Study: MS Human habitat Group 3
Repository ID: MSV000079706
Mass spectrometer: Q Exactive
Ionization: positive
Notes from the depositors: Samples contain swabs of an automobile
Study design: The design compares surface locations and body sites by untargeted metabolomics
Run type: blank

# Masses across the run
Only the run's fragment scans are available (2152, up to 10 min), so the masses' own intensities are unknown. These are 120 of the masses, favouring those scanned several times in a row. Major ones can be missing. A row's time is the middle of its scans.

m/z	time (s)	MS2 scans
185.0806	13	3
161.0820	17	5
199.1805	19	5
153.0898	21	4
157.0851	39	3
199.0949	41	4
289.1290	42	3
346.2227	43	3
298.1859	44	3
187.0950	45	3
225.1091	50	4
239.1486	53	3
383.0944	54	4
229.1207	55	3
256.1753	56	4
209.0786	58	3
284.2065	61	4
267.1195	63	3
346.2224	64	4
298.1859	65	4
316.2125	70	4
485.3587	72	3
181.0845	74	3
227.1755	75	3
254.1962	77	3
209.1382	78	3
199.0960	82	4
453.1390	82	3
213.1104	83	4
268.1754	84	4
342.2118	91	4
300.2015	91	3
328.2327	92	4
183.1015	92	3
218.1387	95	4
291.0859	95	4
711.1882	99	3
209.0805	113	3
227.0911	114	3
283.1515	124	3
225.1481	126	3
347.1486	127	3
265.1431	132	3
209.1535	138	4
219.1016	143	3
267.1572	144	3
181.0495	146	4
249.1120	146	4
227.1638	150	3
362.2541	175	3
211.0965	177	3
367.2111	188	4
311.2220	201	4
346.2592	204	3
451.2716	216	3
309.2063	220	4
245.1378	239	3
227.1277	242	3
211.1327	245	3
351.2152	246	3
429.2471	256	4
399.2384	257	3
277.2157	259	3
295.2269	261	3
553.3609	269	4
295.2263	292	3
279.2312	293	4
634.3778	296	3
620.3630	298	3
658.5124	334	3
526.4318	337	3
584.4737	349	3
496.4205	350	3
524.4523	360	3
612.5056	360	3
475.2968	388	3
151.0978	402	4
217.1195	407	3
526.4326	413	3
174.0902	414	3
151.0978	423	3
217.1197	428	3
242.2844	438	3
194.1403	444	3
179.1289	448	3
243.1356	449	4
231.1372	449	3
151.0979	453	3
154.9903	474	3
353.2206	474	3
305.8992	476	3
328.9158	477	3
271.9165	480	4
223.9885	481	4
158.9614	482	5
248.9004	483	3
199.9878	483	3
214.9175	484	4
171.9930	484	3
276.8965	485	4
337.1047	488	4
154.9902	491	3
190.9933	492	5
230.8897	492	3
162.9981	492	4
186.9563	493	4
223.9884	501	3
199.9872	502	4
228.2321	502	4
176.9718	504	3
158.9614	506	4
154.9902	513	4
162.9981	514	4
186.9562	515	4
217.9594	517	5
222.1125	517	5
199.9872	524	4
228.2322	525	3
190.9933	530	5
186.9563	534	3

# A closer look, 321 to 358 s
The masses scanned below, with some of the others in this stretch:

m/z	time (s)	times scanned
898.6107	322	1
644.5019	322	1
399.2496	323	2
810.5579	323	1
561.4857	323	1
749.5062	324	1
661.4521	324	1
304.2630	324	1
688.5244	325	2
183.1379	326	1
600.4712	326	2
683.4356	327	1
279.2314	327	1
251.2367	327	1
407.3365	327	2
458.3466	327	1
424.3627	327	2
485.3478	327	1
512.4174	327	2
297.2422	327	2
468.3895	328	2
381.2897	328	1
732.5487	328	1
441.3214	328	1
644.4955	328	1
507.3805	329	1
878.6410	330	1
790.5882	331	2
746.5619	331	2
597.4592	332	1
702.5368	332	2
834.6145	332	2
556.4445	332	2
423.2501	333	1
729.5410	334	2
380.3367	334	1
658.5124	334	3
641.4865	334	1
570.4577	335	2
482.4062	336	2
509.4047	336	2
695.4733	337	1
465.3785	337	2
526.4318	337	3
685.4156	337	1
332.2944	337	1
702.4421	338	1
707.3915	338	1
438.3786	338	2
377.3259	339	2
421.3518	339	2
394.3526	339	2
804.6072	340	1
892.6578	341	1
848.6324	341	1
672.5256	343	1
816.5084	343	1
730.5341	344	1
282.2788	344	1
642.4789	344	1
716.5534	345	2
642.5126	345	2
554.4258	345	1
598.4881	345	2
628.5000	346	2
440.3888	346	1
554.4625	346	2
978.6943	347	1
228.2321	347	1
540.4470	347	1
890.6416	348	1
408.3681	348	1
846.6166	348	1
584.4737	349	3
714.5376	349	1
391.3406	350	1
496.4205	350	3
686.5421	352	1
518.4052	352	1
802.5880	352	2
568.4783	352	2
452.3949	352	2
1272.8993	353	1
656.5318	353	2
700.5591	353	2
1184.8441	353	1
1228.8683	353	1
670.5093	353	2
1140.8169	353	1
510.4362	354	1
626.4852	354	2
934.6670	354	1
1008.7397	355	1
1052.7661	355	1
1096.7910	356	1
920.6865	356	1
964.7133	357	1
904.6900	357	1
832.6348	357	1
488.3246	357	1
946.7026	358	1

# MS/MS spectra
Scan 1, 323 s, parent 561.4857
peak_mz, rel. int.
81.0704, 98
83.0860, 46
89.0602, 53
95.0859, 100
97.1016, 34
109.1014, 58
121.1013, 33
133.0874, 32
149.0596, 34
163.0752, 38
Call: The ion is C36H65O4+. Confidence 1.00. Likely class: Fatty Acyls.
Peaks: m/z 81.0704 C6H9+ | m/z 83.0860 C6H11+ | m/z 95.0859 C7H11+ | m/z 97.1016 C7H13+ | m/z 109.1014 C8H13+ | m/z 121.1013 C9H13+ | m/z 149.0596 C9H9O2+ | m/z 163.0752 C10H11O2+

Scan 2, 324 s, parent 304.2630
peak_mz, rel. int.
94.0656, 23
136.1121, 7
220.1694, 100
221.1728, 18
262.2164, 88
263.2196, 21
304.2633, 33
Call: Ion C20H34NO+, likely [M+H]+ of C20H33NO; structure open. Confidence 0.99. Likely class: Benzene and substituted derivatives.
Peaks: m/z 94.0656 C6H8N+ | m/z 136.1121 C9H14N+ | m/z 220.1694 C14H22NO+ loss of C6H12 | m/z 262.2164 C17H28NO+ loss of C3H6 | m/z 304.2633 C20H34NO+ (precursor)
Structure candidates for C20H33NO [M+H]+, most likely first: CCCCCCCC(=O)Nc1c(C(C)C)cccc1C(C)C (in silico): 0.16 | not listed: 0.84

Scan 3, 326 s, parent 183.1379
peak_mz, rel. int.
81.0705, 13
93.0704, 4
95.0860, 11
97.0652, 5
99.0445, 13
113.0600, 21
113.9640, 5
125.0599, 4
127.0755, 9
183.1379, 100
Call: The ion is C11H19O2+. Confidence 1.00.
Peaks: m/z 81.0705 C6H9+ | m/z 93.0704 C7H9+ loss of C4H10O2 | m/z 95.0860 C7H11+ loss of C4H8O2 | m/z 97.0652 C6H9O+ loss of C5H10O | m/z 99.0445 C5H7O2+ loss of C6H12 | m/z 113.0600 C6H9O2+ loss of C5H10 | m/z 125.0599 C7H9O2+ loss of C4H10 | m/z 127.0755 C7H11O2+ loss of C4H8 | m/z 183.1379 C11H19O2+ (precursor)

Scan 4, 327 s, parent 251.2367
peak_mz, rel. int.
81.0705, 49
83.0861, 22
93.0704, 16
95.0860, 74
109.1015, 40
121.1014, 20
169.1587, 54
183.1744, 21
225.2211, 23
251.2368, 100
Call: The ion is C17H31O+. Confidence 0.99.
Peaks: m/z 81.0705 C6H9+ | m/z 83.0861 C6H11+ | m/z 93.0704 C7H9+ | m/z 95.0860 C7H11+ | m/z 109.1015 C8H13+ | m/z 121.1014 C9H13+ | m/z 169.1587 C11H21O+ loss of C6H10 | m/z 183.1744 C12H23O+ loss of C5H8 | m/z 225.2211 C15H29O+ loss of C2H2 | m/z 251.2368 C17H31O+ (precursor)

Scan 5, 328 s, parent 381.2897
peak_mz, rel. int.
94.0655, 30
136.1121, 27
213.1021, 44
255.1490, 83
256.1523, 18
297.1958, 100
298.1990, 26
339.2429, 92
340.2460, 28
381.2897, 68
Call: Tentatively 1,3-bis[2,6-di(propan-2-yl)phenyl]urea, CC(C)c1cccc(C(C)C)c1NC(=O)Nc1c(C(C)C)cccc1C(C)C (C25H36N2O, [M+H]+). Confidence 0.61. Likely class: Benzene and substituted derivatives.
Peaks: m/z 94.0655 C6H8N+ | m/z 136.1121 C9H14N+ | m/z 213.1021 C13H13N2O+ | m/z 255.1490 C16H19N2O+ | m/z 297.1958 C19H25N2O+ loss of C6H12 | m/z 339.2429 C22H31N2O+ loss of C3H6 | m/z 381.2897 C25H37N2O+ (precursor)
Structure candidates for C25H36N2O [M+H]+, most likely first: 1,3-bis[2,6-di(propan-2-yl)phenyl]urea, CC(C)c1cccc(C(C)C)c1NC(=O)Nc1c(C(C)C)cccc1C(C)C: 0.61 | not listed: 0.39

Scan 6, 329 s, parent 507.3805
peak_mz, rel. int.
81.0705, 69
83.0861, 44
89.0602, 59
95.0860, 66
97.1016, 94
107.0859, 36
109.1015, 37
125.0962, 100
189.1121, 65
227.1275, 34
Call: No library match. Ranked ion formulas (unconfirmed): C27H56O6P+, score 0.47. By mass alone: 125.0962 C8H13O+, 109.1015 C8H13+, 107.0859 C8H11+, 97.1016 C7H13+, 95.0860 C7H11+, 89.0602 C4H9O2+, 83.0861 C6H11+, 81.0705 C6H9+. Often a marker: 89.0602 (polyethylene glycol unit); isomers are possible.

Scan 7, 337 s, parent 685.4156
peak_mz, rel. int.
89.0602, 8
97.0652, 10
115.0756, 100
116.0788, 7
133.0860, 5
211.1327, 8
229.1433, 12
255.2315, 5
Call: Ion formula probably C36H61O12+. Confidence 0.79.
Peaks: m/z 89.0602 C4H9O2+ | m/z 97.0652 C6H9O+ | m/z 115.0756 C6H11O2+ | m/z 211.1327 C12H19O3+ | m/z 229.1433 C12H21O4+ | m/z 255.2315 C16H31O2+

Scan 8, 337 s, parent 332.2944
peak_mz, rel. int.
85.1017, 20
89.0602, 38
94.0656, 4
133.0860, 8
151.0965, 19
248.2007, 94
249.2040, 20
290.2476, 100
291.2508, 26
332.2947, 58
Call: The ion is C22H38NO+. Confidence 0.95.
Peaks: m/z 85.1017 C6H13+ | m/z 94.0656 C6H8N+ | m/z 248.2007 C16H26NO+ loss of C6H12 | m/z 290.2476 C19H32NO+ loss of C3H6 | m/z 332.2947 C22H38NO+ (precursor)

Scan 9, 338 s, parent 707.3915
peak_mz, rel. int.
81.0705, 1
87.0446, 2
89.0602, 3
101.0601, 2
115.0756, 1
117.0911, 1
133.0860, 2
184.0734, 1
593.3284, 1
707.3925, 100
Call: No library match. No confident formula. By mass alone: 117.0911 C6H13O2+, 115.0756 C6H11O2+, 101.0601 C5H9O2+, 89.0602 C4H9O2+, 87.0446 C4H7O2+, 81.0705 C6H9+. Often a marker: 89.0602 (polyethylene glycol unit); isomers are possible.

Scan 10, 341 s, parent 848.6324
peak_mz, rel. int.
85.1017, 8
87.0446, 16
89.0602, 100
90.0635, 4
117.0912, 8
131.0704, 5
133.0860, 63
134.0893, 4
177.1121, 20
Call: Ion C42H90NO15+, likely [M+NH4]+ of C42H86O15; structure open. Confidence 0.78. Likely class: Organooxygen compounds.
Peaks: m/z 85.1017 C6H13+ | m/z 87.0446 C4H7O2+ | m/z 89.0602 C4H9O2+ | m/z 117.0912 C6H13O2+ | m/z 131.0704 C6H11O3+ | m/z 177.1121 C8H17O4+
Structure candidates for C42H86O15 [M+NH4]+, most likely first: CCCCCCCCCCCCCCOCCOCCOCCOCCOCCOCCOCCOCCOCCOCCOCCOCCOCCOCCO: 0.47 | not listed: 0.53

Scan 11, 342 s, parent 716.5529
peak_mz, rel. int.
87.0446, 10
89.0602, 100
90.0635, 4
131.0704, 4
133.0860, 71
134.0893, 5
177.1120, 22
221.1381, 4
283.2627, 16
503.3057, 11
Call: Ion C36H78NO12+, likely [M+NH4]+ of C36H74O12; structure open. Confidence 0.76. Likely class: Organooxygen compounds.
Peaks: m/z 87.0446 C4H7O2+ | m/z 89.0602 C4H9O2+ | m/z 131.0704 C6H11O3+ | m/z 177.1120 C8H17O4+ | m/z 221.1381 C10H21O5+ | m/z 283.2627 C18H35O2+ | m/z 503.3057 C22H47O12+
Structure candidates for C36H74O12 [M+NH4]+, most likely first: CCCCCCCCCCCCCCOCCOCCOCCOCCOCCOCCOCCOCCOCCOCCOCCO: 0.46 | not listed: 0.54

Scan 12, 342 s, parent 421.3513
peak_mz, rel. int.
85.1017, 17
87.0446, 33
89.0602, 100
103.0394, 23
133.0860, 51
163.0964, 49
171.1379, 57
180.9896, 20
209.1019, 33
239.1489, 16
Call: Ion C23H49O6+, likely [M+H]+ of C23H48O6; structure open. Confidence 0.85. Likely class: Organooxygen compounds. A better scan would help confirm this.
Peaks: m/z 85.1017 C6H13+ | m/z 87.0446 C4H7O2+ | m/z 103.0394 C4H7O3+ | m/z 163.0964 C7H15O4+ | m/z 171.1379 C10H19O2+ | m/z 209.1019 C8H17O6+ | m/z 239.1489 C10H23O6+
Structure candidates for C23H48O6 [M+H]+, most likely first: 2-[2-[2-[2-(2-tridecoxyethoxy)ethoxy]ethoxy]ethoxy]ethanol, CCCCCCCCCCCCCOCCOCCOCCOCCOCCO: 0.25 | not listed: 0.75

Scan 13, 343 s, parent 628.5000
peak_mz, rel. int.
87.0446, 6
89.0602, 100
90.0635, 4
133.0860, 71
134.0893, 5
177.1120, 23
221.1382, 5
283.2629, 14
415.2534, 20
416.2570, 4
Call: Ion C32H70NO10+, likely [M+NH4]+ of C32H66O10; structure open. Confidence 0.93. Likely class: Organooxygen compounds.
Peaks: m/z 87.0446 C4H7O2+ | m/z 89.0602 C4H9O2+ | m/z 177.1120 C8H17O4+ | m/z 221.1382 C10H21O5+ | m/z 283.2629 C18H35O2+ | m/z 415.2534 C18H39O10+
Structure candidates for C32H66O10 [M+NH4]+, most likely first: CCCCCCCCCCCCCCOCCOCCOCCOCCOCCOCCOCCOCCOCCO: 0.50 | not listed: 0.50

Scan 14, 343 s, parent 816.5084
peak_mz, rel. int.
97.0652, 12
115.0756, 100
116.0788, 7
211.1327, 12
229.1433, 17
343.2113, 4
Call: Ion C42H74NO14+, likely [M+NH4]+ of C42H70O14; structure open. Confidence 0.80.
Peaks: m/z 97.0652 C6H9O+ | m/z 115.0756 C6H11O2+ | m/z 211.1327 C12H19O3+ | m/z 229.1433 C12H21O4+ | m/z 343.2113 C18H31O6+

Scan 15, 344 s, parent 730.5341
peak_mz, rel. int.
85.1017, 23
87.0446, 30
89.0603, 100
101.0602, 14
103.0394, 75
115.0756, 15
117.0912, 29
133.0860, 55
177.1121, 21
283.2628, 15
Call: Tentatively CCCCCCCCCCCCCCOCCOCCOCCOCCOCCOCCOCCOCCOCCOCCOCC(=O)O or a related isomer (C36H72O13, [M+NH4]+). Confidence 0.51.
Peaks: m/z 85.1017 C6H13+ | m/z 87.0446 C4H7O2+ | m/z 89.0603 C4H9O2+ | m/z 101.0602 C5H9O2+ | m/z 103.0394 C4H7O3+ | m/z 115.0756 C6H11O2+ | m/z 117.0912 C6H13O2+ | m/z 177.1121 C8H17O4+ | m/z 283.2628 C18H35O2+
Structure candidates for C36H72O13 [M+NH4]+, most likely first: CCCCCCCCCCCCCCOCCOCCOCCOCCOCCOCCOCCOCCOCCOCCOCC(=O)O: 0.38 | not listed: 0.62

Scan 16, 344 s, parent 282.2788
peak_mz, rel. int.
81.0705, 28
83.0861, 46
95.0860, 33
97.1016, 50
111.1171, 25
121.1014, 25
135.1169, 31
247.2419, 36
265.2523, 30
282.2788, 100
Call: Tentatively the lipid FA 18:1 amide (C18H35NO, [M+H]+). Confidence 0.64.
Peaks: m/z 81.0705 C6H9+ | m/z 83.0861 C6H11+ | m/z 95.0860 C7H11+ | m/z 97.1016 C7H13+ | m/z 111.1171 C8H15+ | m/z 121.1014 C9H13+ | m/z 135.1169 C10H15+ | m/z 247.2419 C18H31+ loss of H2O + NH3 | m/z 265.2523 C18H33O+ loss of NH3 | m/z 282.2788 C18H36NO+ (precursor)

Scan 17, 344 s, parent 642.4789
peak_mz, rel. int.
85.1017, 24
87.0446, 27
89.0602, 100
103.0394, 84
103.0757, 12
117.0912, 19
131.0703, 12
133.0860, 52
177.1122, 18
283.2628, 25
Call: Tentatively CCCCCCCCCCCCCCOCCOCCOCCOCCOCCOCCOCCOCCOCC(=O)O or a related isomer (C32H64O11, [M+NH4]+). Confidence 0.60. Likely class: Carboxylic acids and derivatives.
Peaks: m/z 85.1017 C6H13+ | m/z 87.0446 C4H7O2+ | m/z 89.0602 C4H9O2+ | m/z 103.0394 C4H7O3+ | m/z 103.0757 C5H11O2+ | m/z 117.0912 C6H13O2+ | m/z 131.0703 C6H11O3+ | m/z 177.1122 C8H17O4+ | m/z 283.2628 C18H35O2+

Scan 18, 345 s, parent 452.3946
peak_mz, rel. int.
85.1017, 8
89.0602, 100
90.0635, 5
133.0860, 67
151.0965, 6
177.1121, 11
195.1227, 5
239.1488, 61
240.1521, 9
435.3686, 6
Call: [M+NH4]+ of C24H50O6; probably CCCCCCCCCCCCCCOCCOCCOCCOCCOCCO or a near isomer. Confidence 0.74. Likely class: Organooxygen compounds.
Peaks: m/z 85.1017 C6H13+ | m/z 151.0965 C6H15O4+ | m/z 195.1227 C8H19O5+ | m/z 239.1488 C10H23O6+ | m/z 435.3686 C24H51O6+ loss of NH3

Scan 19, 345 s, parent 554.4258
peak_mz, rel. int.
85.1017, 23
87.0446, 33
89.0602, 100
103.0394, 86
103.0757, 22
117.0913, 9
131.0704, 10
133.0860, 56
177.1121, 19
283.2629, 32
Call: Ion C28H60NO9+, likely [M+NH4]+ of C28H56O9; structure open. Confidence 0.79.
Peaks: m/z 85.1017 C6H13+ | m/z 87.0446 C4H7O2+ | m/z 89.0602 C4H9O2+ | m/z 103.0394 C4H7O3+ | m/z 103.0757 C5H11O2+ | m/z 117.0913 C6H13O2+ | m/z 131.0704 C6H11O3+ | m/z 177.1121 C8H17O4+ | m/z 283.2629 C18H35O2+
Structure candidates for C28H56O9 [M+NH4]+, most likely first: CCCCCCCCCCCCCCOCCOCCOCCOCCOCCOCCOCC(=O)O: 0.36 | CCCCCCCCCCCCC(C)OCCOCCOCCOCCOCCOCCOCC(=O)O: 0.10 | not listed: 0.54

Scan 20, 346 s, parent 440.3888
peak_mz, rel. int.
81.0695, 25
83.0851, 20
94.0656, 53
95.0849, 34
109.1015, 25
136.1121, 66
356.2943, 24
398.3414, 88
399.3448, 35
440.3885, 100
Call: Ion formula probably C30H50NO+. Confidence 0.59.
Peaks: m/z 81.0695 C6H9+ | m/z 83.0851 C6H11+ | m/z 94.0656 C6H8N+ | m/z 95.0849 C7H11+ | m/z 109.1015 C8H13+ | m/z 136.1121 C9H14N+ | m/z 356.2943 C24H38NO+ loss of C6H12 | m/z 398.3414 C27H44NO+ loss of C3H6 | m/z 440.3885 C30H50NO+ (precursor)

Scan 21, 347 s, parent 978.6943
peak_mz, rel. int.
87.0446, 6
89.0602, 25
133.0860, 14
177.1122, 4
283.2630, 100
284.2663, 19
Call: Ion C48H100NO18+, likely [M+NH4]+ of C48H96O18; structure open. Confidence 0.92.
Peaks: m/z 87.0446 C4H7O2+ | m/z 89.0602 C4H9O2+ | m/z 177.1122 C8H17O4+ | m/z 283.2630 C18H35O2+
Structure candidates for C48H96O18 [M+NH4]+, most likely first: CCCCCCCCCCCCCCCC(=O)OCCOCCOCCOCCOCCOCCOCCOCCOCCOCCOCCOCCOCCOCCOCCOCCO (in silico): 0.22 | not listed: 0.78

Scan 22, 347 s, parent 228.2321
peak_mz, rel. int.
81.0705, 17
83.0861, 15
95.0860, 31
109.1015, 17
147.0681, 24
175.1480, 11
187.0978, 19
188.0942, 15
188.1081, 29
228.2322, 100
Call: The ion is C14H30NO+. A better scan would help confirm this.

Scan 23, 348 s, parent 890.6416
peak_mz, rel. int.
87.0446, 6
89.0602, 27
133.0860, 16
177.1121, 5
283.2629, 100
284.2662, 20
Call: [M+NH4]+ of C44H88O16; probably CCCCCCCCCCCCCCCC(=O)OCCOCCOCCOCCOCCOCCOCCOCCOCCOCCOCCOCCOCCOCCO or a near isomer. Confidence 0.73.
Peaks: m/z 87.0446 C4H7O2+ | m/z 89.0602 C4H9O2+ | m/z 177.1121 C8H17O4+ | m/z 283.2629 C18H35O2+

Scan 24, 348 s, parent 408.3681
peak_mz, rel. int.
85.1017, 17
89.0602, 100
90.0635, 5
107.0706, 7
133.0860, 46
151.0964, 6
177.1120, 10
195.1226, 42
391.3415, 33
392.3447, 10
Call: Tentatively 2-[2-[2-(2-tetradecoxyethoxy)ethoxy]ethoxy]ethanol, CCCCCCCCCCCCCCOCCOCCOCCOCCO or a related isomer (C22H46O5, [M+NH4]+). Confidence 0.69. Likely class: Organooxygen compounds.
Peaks: m/z 85.1017 C6H13+ | m/z 107.0706 C4H11O3+ | m/z 151.0964 C6H15O4+ | m/z 195.1226 C8H19O5+ | m/z 391.3415 C22H47O5+ loss of NH3

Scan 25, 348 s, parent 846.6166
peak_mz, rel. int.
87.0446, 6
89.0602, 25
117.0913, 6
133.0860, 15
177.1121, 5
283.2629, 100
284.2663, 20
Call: [M+NH4]+ of C42H84O15; probably CCCCCCCCCCCCCCCC(=O)OCCOCCOCCOCCOCCOCCOCCOCCOCCOCCOCCOCCOCCO or a near isomer. Confidence 0.74. Likely class: Fatty Acyls.
Peaks: m/z 87.0446 C4H7O2+ | m/z 89.0602 C4H9O2+ | m/z 117.0913 C6H13O2+ | m/z 177.1121 C8H17O4+ | m/z 283.2629 C18H35O2+

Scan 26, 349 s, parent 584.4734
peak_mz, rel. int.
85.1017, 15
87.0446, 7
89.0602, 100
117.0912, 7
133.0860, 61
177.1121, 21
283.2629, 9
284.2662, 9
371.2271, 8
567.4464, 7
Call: Tentatively CCCCCCCCCCCCCCOCCOCCOCCOCCOCCOCCOCCOCCO or a related isomer (C30H62O9, [M+NH4]+). Confidence 0.64. Likely class: Organooxygen compounds.
Peaks: m/z 85.1017 C6H13+ | m/z 87.0446 C4H7O2+ | m/z 89.0602 C4H9O2+ | m/z 117.0912 C6H13O2+ | m/z 177.1121 C8H17O4+ | m/z 283.2629 C18H35O2+ | m/z 371.2271 C16H35O9+ | m/z 567.4464 C30H63O9+ loss of NH3

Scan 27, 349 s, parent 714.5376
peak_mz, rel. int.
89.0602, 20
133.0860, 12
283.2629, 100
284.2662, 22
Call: [M+NH4]+ of C36H72O12; probably CCCCCCCCCCCCCCCC(=O)OCCOCCOCCOCCOCCOCCOCCOCCOCCOCCO or a near isomer. Confidence 0.74. Likely class: Fatty Acyls.
Peaks: m/z 89.0602 C4H9O2+ | m/z 283.2629 C18H35O2+

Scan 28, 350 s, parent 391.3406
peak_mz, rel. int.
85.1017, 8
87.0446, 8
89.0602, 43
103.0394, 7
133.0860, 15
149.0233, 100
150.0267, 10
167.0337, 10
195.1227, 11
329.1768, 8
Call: Comes out with scan 24, and the two masses fit one molecule, C22H46O5, as [M+NH4]+ there and [M+H]+ here. That would make the ion C22H47O5+.

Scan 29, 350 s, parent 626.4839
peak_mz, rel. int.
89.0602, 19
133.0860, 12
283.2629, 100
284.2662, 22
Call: [M+NH4]+ of C32H64O10; probably CCCCCCCCCCCCCCCC(=O)OCCOCCOCCOCCOCCOCCOCCOCCO or a near isomer. Confidence 0.79. Likely class: Fatty Acyls.
Peaks: m/z 89.0602 C4H9O2+ | m/z 283.2629 C18H35O2+

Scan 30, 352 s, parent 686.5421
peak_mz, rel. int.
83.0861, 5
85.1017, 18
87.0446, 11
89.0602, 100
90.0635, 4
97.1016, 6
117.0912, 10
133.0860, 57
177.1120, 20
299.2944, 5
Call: Tentatively CCCCCCCCCCCCCCCOCCOCCOCCOCCOCCOCCOCCOCCOCCOCCO or a related isomer (C35H72O11, [M+NH4]+). Confidence 0.52. Likely class: Organooxygen compounds.
Peaks: m/z 83.0861 C6H11+ | m/z 85.1017 C6H13+ | m/z 87.0446 C4H7O2+ | m/z 89.0602 C4H9O2+ | m/z 97.1016 C7H13+ | m/z 117.0912 C6H13O2+ | m/z 177.1120 C8H17O4+ | m/z 299.2944 C19H39O2+
Structure candidates for C35H72O11 [M+NH4]+, most likely first: CCCCCCCCCCCCCCCOCCOCCOCCOCCOCCOCCOCCOCCOCCOCCO: 0.40 | not listed: 0.60

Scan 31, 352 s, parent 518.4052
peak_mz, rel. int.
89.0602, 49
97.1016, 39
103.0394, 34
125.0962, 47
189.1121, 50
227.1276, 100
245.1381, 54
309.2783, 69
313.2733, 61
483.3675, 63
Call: Ion formula probably C28H56NO7+.
Peaks: m/z 97.1016 C7H13+ | m/z 103.0394 C4H7O3+ | m/z 125.0962 C8H13O+ | m/z 189.1121 C9H17O4+ | m/z 227.1276 C12H19O4+ | m/z 245.1381 C12H21O5+ | m/z 309.2783 C20H37O2+ | m/z 313.2733 C19H37O3+ | m/z 483.3675 C28H51O6+ loss of H2O + NH3

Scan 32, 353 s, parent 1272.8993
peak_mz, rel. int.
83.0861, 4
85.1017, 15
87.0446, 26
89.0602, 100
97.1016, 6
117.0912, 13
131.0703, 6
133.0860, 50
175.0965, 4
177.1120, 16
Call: Tentatively CCCCCCCCCCCCCCCCOCCOCCOCCOCCOCCOCCOCCOCCOCCOCCOCCOCCOCCOCCOCCOCCOCCOCCOCCOCCOCCOCCOCCO or a related isomer (C62H126O24, [M+NH4]+). Confidence 0.51.
Peaks: m/z 83.0861 C6H11+ | m/z 85.1017 C6H13+ | m/z 87.0446 C4H7O2+ | m/z 89.0602 C4H9O2+ | m/z 97.1016 C7H13+ | m/z 117.0912 C6H13O2+ | m/z 131.0703 C6H11O3+ | m/z 175.0965 C8H15O4+ | m/z 177.1120 C8H17O4+
Structure candidates for C62H126O24 [M+NH4]+, most likely first: CCCCCCCCCCCCCCCCOCCOCCOCCOCCOCCOCCOCCOCCOCCOCCOCCOCCOCCOCCOCCOCCOCCOCCOCCOCCOCCOCCOCCO: 0.34 | not listed: 0.66

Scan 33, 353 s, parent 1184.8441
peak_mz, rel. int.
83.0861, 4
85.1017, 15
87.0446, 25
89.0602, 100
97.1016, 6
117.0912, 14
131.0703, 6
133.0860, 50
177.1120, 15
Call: Ion C58H122NO22+, likely [M+NH4]+ of C58H118O22; structure open. Confidence 0.75.
Peaks: m/z 83.0861 C6H11+ | m/z 85.1017 C6H13+ | m/z 87.0446 C4H7O2+ | m/z 89.0602 C4H9O2+ | m/z 97.1016 C7H13+ | m/z 117.0912 C6H13O2+ | m/z 131.0703 C6H11O3+ | m/z 177.1120 C8H17O4+
Structure candidates for C58H118O22 [M+NH4]+, most likely first: CCCCCCCCCCCCCCCCOCCOCCOCCOCCOCCOCCOCCOCCOCCOCCOCCOCCOCCOCCOCCOCCOCCOCCOCCOCCOCCO: 0.21 | not listed: 0.79

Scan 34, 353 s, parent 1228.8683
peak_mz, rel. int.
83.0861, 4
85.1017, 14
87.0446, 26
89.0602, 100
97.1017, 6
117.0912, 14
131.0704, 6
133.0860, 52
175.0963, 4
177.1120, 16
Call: Ion C60H126NO23+, likely [M+NH4]+ of C60H122O23; structure open. Confidence 0.75.
Peaks: m/z 83.0861 C6H11+ | m/z 85.1017 C6H13+ | m/z 87.0446 C4H7O2+ | m/z 89.0602 C4H9O2+ | m/z 97.1017 C7H13+ | m/z 117.0912 C6H13O2+ | m/z 131.0704 C6H11O3+ | m/z 175.0963 C8H15O4+ | m/z 177.1120 C8H17O4+
Structure candidates for C60H122O23 [M+NH4]+, most likely first: CCCCCCCCCCCCCCCCOCCOCCOCCOCCOCCOCCOCCOCCOCCOCCOCCOCCOCCOCCOCCOCCOCCOCCOCCOCCOCCOCCO: 0.34 | CCCCCCCCCCCCCCC(C)OCCOCCOCCOCCOCCOCCOCCOCCOCCOCCOCCOCCOCCOCCOCCOCCOCCOCCOCCOCCOCCOCCO (in silico): 0.03 | not listed: 0.63

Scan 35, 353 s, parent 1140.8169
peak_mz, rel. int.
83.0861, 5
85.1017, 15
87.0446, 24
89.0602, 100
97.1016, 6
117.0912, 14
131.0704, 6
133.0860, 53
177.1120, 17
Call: Tentatively Polyethylene glycol cetyl ether, CCCCCCCCCCCCCCCCOCCOCCOCCOCCOCCOCCOCCOCCOCCOCCOCCOCCOCCOCCOCCOCCOCCOCCOCCOCCO or a related isomer (C56H114O21, [M+NH4]+). Confidence 0.51.
Peaks: m/z 83.0861 C6H11+ | m/z 85.1017 C6H13+ | m/z 87.0446 C4H7O2+ | m/z 89.0602 C4H9O2+ | m/z 97.1016 C7H13+ | m/z 117.0912 C6H13O2+ | m/z 131.0704 C6H11O3+ | m/z 177.1120 C8H17O4+
Structure candidates for C56H114O21 [M+NH4]+, most likely first: Polyethylene glycol cetyl ether, CCCCCCCCCCCCCCCCOCCOCCOCCOCCOCCOCCOCCOCCOCCOCCOCCOCCOCCOCCOCCOCCOCCOCCOCCOCCO: 0.37 | not listed: 0.63

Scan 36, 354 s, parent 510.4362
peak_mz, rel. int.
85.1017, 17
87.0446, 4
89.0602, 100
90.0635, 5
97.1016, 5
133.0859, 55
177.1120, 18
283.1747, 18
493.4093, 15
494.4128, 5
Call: Tentatively CCCCCCCCCCCCCCCOCCOCCOCCOCCOCCOCCO or a related isomer (C27H56O7, [M+NH4]+). Confidence 0.51. Likely class: Organooxygen compounds.
Peaks: m/z 85.1017 C6H13+ | m/z 87.0446 C4H7O2+ | m/z 97.1016 C7H13+ | m/z 283.1747 C12H27O7+ | m/z 493.4093 C27H57O7+ loss of NH3

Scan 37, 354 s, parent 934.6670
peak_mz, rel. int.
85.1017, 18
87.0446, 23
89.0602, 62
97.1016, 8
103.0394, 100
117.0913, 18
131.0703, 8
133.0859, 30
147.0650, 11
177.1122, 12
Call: Tentatively CCCCCCCCCCCCCCCC(=O)OCCOCCOCCOCCOCCOCCOCCOCCOCCOCCOCCOCCOCCOCCOCCO or a related isomer (C46H92O17, [M+NH4]+). Confidence 0.64. Likely class: Fatty Acyls. A better scan would help confirm this.
Peaks: m/z 85.1017 C6H13+ | m/z 87.0446 C4H7O2+ | m/z 89.0602 C4H9O2+ | m/z 97.1016 C7H13+ | m/z 103.0394 C4H7O3+ | m/z 117.0913 C6H13O2+ | m/z 131.0703 C6H11O3+ | m/z 147.0650 C6H11O4+ | m/z 177.1122 C8H17O4+

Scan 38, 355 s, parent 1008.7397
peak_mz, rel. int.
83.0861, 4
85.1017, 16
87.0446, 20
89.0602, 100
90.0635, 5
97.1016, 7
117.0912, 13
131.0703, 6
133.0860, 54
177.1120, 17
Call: Tentatively CCCCCCCCCCCCCCCCOCCOCCOCCOCCOCCOCCOCCOCCOCCOCCOCCOCCOCCOCCOCCOCCOCCO or a related isomer (C50H102O18, [M+NH4]+). Confidence 0.56.
Peaks: m/z 83.0861 C6H11+ | m/z 85.1017 C6H13+ | m/z 87.0446 C4H7O2+ | m/z 89.0602 C4H9O2+ | m/z 97.1016 C7H13+ | m/z 117.0912 C6H13O2+ | m/z 131.0703 C6H11O3+ | m/z 177.1120 C8H17O4+

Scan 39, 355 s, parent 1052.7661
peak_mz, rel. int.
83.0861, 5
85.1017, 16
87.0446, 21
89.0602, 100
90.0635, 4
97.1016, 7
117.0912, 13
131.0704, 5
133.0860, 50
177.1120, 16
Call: Tentatively CCCCCCCCCCCCCCCCOCCOCCOCCOCCOCCOCCOCCOCCOCCOCCOCCOCCOCCOCCOCCOCCOCCOCCO or a related isomer (C52H106O19, [M+NH4]+). Confidence 0.68. Likely class: Organooxygen compounds.
Peaks: m/z 83.0861 C6H11+ | m/z 85.1017 C6H13+ | m/z 87.0446 C4H7O2+ | m/z 89.0602 C4H9O2+ | m/z 97.1016 C7H13+ | m/z 117.0912 C6H13O2+ | m/z 131.0704 C6H11O3+ | m/z 177.1120 C8H17O4+

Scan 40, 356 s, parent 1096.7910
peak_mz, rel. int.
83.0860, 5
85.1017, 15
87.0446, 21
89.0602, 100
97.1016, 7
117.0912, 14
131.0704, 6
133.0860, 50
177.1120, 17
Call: Tentatively CCCCCCCCCCCCCCCCOCCOCCOCCOCCOCCOCCOCCOCCOCCOCCOCCOCCOCCOCCOCCOCCOCCOCCOCCO or a related isomer (C54H110O20, [M+NH4]+). Confidence 0.51.
Peaks: m/z 83.0860 C6H11+ | m/z 85.1017 C6H13+ | m/z 87.0446 C4H7O2+ | m/z 89.0602 C4H9O2+ | m/z 97.1016 C7H13+ | m/z 117.0912 C6H13O2+ | m/z 131.0704 C6H11O3+ | m/z 177.1120 C8H17O4+
Structure candidates for C54H110O20 [M+NH4]+, most likely first: CCCCCCCCCCCCCCCCOCCOCCOCCOCCOCCOCCOCCOCCOCCOCCOCCOCCOCCOCCOCCOCCOCCOCCOCCO: 0.36 | not listed: 0.64

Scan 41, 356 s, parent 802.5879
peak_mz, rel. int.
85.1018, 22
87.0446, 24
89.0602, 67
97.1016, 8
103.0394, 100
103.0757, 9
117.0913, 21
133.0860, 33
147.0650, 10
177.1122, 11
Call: Tentatively CCCCCCCCCCCCCCCCOCCOCCOCCOCCOCCOCCOCCOCCOCCOCCOCCOCC(=O)O or a related isomer (C40H80O14, [M+NH4]+). Confidence 0.60.
Peaks: m/z 85.1018 C6H13+ | m/z 87.0446 C4H7O2+ | m/z 89.0602 C4H9O2+ | m/z 97.1016 C7H13+ | m/z 103.0394 C4H7O3+ | m/z 103.0757 C5H11O2+ | m/z 117.0913 C6H13O2+ | m/z 147.0650 C6H11O4+ | m/z 177.1122 C8H17O4+

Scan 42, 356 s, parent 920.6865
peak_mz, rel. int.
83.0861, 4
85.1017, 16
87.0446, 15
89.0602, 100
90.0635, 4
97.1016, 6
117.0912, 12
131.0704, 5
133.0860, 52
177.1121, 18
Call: Tentatively CCCCCCCCCCCCCCCCOCCOCCOCCOCCOCCOCCOCCOCCOCCOCCOCCOCCOCCOCCOCCO or a related isomer (C46H94O16, [M+NH4]+). Confidence 0.51. Likely class: Organooxygen compounds.
Peaks: m/z 83.0861 C6H11+ | m/z 85.1017 C6H13+ | m/z 87.0446 C4H7O2+ | m/z 89.0602 C4H9O2+ | m/z 97.1016 C7H13+ | m/z 117.0912 C6H13O2+ | m/z 131.0704 C6H11O3+ | m/z 177.1121 C8H17O4+
Structure candidates for C46H94O16 [M+NH4]+, most likely first: CCCCCCCCCCCCCCCCOCCOCCOCCOCCOCCOCCOCCOCCOCCOCCOCCOCCOCCOCCOCCO: 0.37 | not listed: 0.63

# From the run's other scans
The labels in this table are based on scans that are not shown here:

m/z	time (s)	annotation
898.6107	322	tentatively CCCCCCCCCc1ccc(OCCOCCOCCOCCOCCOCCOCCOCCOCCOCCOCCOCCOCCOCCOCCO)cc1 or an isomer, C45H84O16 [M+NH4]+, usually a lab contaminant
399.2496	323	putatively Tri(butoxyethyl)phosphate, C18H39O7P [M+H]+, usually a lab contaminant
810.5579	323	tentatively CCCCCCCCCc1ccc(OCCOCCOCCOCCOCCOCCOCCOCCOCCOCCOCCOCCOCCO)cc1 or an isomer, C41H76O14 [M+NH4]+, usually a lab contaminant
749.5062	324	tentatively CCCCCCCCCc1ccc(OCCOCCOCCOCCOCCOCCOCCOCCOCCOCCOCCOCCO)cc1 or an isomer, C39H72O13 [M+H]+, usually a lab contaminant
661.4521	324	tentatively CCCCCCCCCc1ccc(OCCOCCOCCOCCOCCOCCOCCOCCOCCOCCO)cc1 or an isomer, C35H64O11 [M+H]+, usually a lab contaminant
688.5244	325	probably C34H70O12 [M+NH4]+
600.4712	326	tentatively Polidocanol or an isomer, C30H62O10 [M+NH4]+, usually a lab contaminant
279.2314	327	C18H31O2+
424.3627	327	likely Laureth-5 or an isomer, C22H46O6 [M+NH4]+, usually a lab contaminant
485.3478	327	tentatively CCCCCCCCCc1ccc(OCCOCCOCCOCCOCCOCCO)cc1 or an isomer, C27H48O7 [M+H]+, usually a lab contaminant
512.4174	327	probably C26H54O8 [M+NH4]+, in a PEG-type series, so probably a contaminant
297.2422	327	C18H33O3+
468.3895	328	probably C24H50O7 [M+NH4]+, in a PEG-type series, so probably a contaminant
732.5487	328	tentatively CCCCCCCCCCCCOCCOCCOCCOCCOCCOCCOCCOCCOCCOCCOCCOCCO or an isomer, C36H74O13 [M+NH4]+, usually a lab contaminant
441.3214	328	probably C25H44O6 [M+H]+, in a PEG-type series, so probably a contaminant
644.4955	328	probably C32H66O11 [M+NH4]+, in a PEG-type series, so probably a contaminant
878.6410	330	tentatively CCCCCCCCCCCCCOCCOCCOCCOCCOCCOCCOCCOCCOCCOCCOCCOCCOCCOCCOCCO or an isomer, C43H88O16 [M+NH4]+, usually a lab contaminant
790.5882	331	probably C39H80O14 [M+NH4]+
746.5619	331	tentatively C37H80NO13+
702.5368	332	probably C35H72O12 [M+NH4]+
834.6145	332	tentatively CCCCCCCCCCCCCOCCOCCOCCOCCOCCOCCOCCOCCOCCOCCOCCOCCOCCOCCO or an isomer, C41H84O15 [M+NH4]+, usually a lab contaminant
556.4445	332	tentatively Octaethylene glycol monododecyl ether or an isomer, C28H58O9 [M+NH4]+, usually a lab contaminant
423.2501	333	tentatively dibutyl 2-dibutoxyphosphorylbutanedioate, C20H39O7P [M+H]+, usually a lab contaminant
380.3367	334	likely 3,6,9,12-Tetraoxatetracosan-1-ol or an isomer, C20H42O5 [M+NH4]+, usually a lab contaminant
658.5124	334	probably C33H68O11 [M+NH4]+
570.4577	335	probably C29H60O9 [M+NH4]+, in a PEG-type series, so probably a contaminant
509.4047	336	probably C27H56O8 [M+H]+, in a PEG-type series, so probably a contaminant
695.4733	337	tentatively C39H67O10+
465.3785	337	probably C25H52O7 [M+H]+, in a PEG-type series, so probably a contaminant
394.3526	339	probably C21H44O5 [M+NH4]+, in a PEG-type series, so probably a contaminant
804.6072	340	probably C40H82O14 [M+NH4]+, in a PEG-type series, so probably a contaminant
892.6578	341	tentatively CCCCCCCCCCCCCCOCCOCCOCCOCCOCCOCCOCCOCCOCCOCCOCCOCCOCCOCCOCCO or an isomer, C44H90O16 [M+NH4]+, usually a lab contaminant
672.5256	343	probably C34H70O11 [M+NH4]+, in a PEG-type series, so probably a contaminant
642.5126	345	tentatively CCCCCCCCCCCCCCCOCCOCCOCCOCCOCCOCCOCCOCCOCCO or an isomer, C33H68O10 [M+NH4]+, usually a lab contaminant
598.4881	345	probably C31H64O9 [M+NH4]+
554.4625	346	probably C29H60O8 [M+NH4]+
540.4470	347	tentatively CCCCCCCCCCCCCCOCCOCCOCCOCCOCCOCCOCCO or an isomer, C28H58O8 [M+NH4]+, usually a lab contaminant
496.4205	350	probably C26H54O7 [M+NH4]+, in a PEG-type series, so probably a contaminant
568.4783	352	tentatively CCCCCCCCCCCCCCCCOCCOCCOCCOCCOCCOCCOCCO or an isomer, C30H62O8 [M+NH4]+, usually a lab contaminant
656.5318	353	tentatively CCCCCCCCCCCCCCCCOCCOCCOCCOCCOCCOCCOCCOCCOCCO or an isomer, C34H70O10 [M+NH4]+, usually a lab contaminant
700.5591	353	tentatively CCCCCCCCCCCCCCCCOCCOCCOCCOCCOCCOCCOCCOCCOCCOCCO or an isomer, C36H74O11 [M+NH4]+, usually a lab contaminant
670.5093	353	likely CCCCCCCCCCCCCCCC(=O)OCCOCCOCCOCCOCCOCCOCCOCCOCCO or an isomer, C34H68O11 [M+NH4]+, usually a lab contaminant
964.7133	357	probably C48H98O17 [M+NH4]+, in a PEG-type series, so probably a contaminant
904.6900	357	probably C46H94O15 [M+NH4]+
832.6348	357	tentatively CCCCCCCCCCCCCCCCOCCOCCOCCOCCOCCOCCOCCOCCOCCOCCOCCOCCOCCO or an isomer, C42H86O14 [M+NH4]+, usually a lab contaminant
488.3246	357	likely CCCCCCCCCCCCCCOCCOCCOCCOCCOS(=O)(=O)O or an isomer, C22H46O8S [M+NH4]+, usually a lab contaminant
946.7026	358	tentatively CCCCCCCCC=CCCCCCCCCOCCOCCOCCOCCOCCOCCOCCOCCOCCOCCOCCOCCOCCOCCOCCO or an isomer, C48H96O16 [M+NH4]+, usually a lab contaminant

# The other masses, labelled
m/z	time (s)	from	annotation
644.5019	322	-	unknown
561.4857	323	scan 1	C36H65O4+
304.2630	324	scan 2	probably C20H33NO [M+H]+
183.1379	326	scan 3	C11H19O2+
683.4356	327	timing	probably [M+Na]+ of the molecule that gives 661.4521 (C35H64O11), usually a lab contaminant
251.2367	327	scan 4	C17H31O+
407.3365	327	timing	probably [M+H]+ of the molecule that gives 424.3627 (likely Laureth-5 or an isomer), usually a lab contaminant
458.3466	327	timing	probably [M+NH4]+ of the molecule that gives 441.3214 (C25H44O6), in a PEG-type series, so probably a contaminant
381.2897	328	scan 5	tentatively 1,3-bis[2,6-di(propan-2-yl)phenyl]urea, C25H36N2O [M+H]+, usually a lab contaminant
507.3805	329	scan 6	unknown
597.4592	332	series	likely an ethoxylated polymer, in a series with steps of C2H4O
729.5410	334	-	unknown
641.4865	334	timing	probably [M+H]+ of the molecule that gives 658.5124 (C33H68O11)
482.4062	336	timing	probably [M+NH4]+ of the molecule that gives 465.3785 (C25H52O7), in a PEG-type series, so probably a contaminant
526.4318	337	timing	probably [M+NH4]+ of the molecule that gives 509.4047 (C27H56O8), in a PEG-type series, so probably a contaminant
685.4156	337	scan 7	tentatively C36H61O12+
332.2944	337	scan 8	C22H38NO+
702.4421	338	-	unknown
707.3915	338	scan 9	unknown
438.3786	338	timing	probably [M+NH4]+ of the molecule that gives 421.3518 (C23H48O6), in a PEG-type series, so probably a contaminant
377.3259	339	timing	probably [M+H]+ of the molecule that gives 394.3526 (C21H44O5), in a PEG-type series, so probably a contaminant
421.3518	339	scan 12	probably C23H48O6 [M+H]+, in a PEG-type series, so probably a contaminant
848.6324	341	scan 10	probably C42H86O15 [M+NH4]+, in a PEG-type series, so probably a contaminant
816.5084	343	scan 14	probably C42H70O14 [M+NH4]+
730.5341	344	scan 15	tentatively CCCCCCCCCCCCCCOCCOCCOCCOCCOCCOCCOCCOCCOCCOCCOCC(=O)O or an isomer, C36H72O13 [M+NH4]+, usually a lab contaminant
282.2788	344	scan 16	tentatively FA 18:1 amide, C18H35NO [M+H]+, usually a lab contaminant
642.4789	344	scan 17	tentatively CCCCCCCCCCCCCCOCCOCCOCCOCCOCCOCCOCCOCCOCC(=O)O or an isomer, C32H64O11 [M+NH4]+, usually a lab contaminant
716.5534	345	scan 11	probably C36H74O12 [M+NH4]+, in a PEG-type series, so probably a contaminant
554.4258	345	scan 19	probably C28H56O9 [M+NH4]+
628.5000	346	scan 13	probably C32H66O10 [M+NH4]+, in a PEG-type series, so probably a contaminant
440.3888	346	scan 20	tentatively C30H50NO+
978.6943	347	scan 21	probably C48H96O18 [M+NH4]+
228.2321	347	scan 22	probably C14H30NO+
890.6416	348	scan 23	likely CCCCCCCCCCCCCCCC(=O)OCCOCCOCCOCCOCCOCCOCCOCCOCCOCCOCCOCCOCCOCCO or an isomer, C44H88O16 [M+NH4]+, usually a lab contaminant
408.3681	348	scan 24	tentatively 2-[2-[2-(2-tetradecoxyethoxy)ethoxy]ethoxy]ethanol or an isomer, C22H46O5 [M+NH4]+, usually a lab contaminant
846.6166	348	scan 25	likely CCCCCCCCCCCCCCCC(=O)OCCOCCOCCOCCOCCOCCOCCOCCOCCOCCOCCOCCOCCO or an isomer, C42H84O15 [M+NH4]+, usually a lab contaminant
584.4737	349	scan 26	tentatively CCCCCCCCCCCCCCOCCOCCOCCOCCOCCOCCOCCOCCO or an isomer, C30H62O9 [M+NH4]+, usually a lab contaminant
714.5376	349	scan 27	likely CCCCCCCCCCCCCCCC(=O)OCCOCCOCCOCCOCCOCCOCCOCCOCCOCCO or an isomer, C36H72O12 [M+NH4]+, usually a lab contaminant
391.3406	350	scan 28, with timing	probably [M+H]+ of the molecule that gives 408.3681 (C22H46O5), usually a lab contaminant
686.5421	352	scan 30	tentatively CCCCCCCCCCCCCCCOCCOCCOCCOCCOCCOCCOCCOCCOCCOCCO or an isomer, C35H72O11 [M+NH4]+, usually a lab contaminant
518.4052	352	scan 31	tentatively C28H56NO7+
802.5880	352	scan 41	tentatively CCCCCCCCCCCCCCCCOCCOCCOCCOCCOCCOCCOCCOCCOCCOCCOCCOCC(=O)O or an isomer, C40H80O14 [M+NH4]+, usually a lab contaminant
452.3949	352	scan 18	likely CCCCCCCCCCCCCCOCCOCCOCCOCCOCCO or an isomer, C24H50O6 [M+NH4]+, usually a lab contaminant
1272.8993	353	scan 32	tentatively CCCCCCCCCCCCCCCCOCCOCCOCCOCCOCCOCCOCCOCCOCCOCCOCCOCCOCCOCCOCCOCCOCCOCCOCCOCCOCCOCCOCCO or an isomer, C62H126O24 [M+NH4]+, usually a lab contaminant
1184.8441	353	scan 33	probably C58H118O22 [M+NH4]+, in a PEG-type series, so probably a contaminant
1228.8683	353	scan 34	probably C60H122O23 [M+NH4]+, in a PEG-type series, so probably a contaminant
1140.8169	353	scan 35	tentatively Polyethylene glycol cetyl ether or an isomer, C56H114O21 [M+NH4]+, usually a lab contaminant
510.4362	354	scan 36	tentatively CCCCCCCCCCCCCCCOCCOCCOCCOCCOCCOCCO or an isomer, C27H56O7 [M+NH4]+, usually a lab contaminant
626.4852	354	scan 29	likely CCCCCCCCCCCCCCCC(=O)OCCOCCOCCOCCOCCOCCOCCOCCO or an isomer, C32H64O10 [M+NH4]+, usually a lab contaminant
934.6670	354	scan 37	tentatively CCCCCCCCCCCCCCCC(=O)OCCOCCOCCOCCOCCOCCOCCOCCOCCOCCOCCOCCOCCOCCOCCO or an isomer, C46H92O17 [M+NH4]+, usually a lab contaminant
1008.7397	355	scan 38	tentatively CCCCCCCCCCCCCCCCOCCOCCOCCOCCOCCOCCOCCOCCOCCOCCOCCOCCOCCOCCOCCOCCOCCO or an isomer, C50H102O18 [M+NH4]+, usually a lab contaminant
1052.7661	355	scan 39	tentatively CCCCCCCCCCCCCCCCOCCOCCOCCOCCOCCOCCOCCOCCOCCOCCOCCOCCOCCOCCOCCOCCOCCOCCO or an isomer, C52H106O19 [M+NH4]+, usually a lab contaminant
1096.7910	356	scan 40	tentatively CCCCCCCCCCCCCCCCOCCOCCOCCOCCOCCOCCOCCOCCOCCOCCOCCOCCOCCOCCOCCOCCOCCOCCOCCO or an isomer, C54H110O20 [M+NH4]+, usually a lab contaminant
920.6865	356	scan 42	tentatively CCCCCCCCCCCCCCCCOCCOCCOCCOCCOCCOCCOCCOCCOCCOCCOCCOCCOCCOCCOCCO or an isomer, C46H94O16 [M+NH4]+, usually a lab contaminant

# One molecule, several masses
- At 324 s, 2 masses probably come from one molecule, tentatively CCCCCCCCCc1ccc(OCCOCCOCCOCCOCCOCCOCCOCCOCCOCCO)cc1 or an isomer (C35H64O11), usually a lab contaminant: 661.4521 [M+H]+ and 683.4356 [M+Na]+.
- At 327 s, 2 masses probably come from one molecule, likely Laureth-5 or an isomer (C22H46O6), usually a lab contaminant: 424.3627 [M+NH4]+ and 407.3365 [M+H]+.
- At 328 s, 2 masses probably come from one molecule, C25H44O6, in a PEG-type series, so probably a contaminant: 441.3214 [M+H]+ and 458.3466 [M+NH4]+.
- At 334 s, 2 masses probably come from one molecule, C33H68O11: 658.5124 [M+NH4]+ and 641.4865 [M+H]+.
- At 336 s, 2 masses probably come from one molecule, C27H56O8, in a PEG-type series, so probably a contaminant: 509.4047 [M+H]+ and 526.4318 [M+NH4]+.
- At 337 s, 2 masses probably come from one molecule, C25H52O7, in a PEG-type series, so probably a contaminant: 465.3785 [M+H]+ and 482.4062 [M+NH4]+.
- At 339 s, 2 masses probably come from one molecule, C23H48O6, in a PEG-type series, so probably a contaminant: 421.3518 [M+H]+ and 438.3786 [M+NH4]+.
- At 339 s, 2 masses probably come from one molecule, C21H44O5, in a PEG-type series, so probably a contaminant: 394.3526 [M+NH4]+ and 377.3259 [M+H]+.
- At 348 s, 2 masses probably come from one molecule, tentatively 2-[2-[2-(2-tetradecoxyethoxy)ethoxy]ethoxy]ethanol or an isomer (C22H46O5), usually a lab contaminant: 408.3681 [M+NH4]+ and 391.3406 [M+H]+.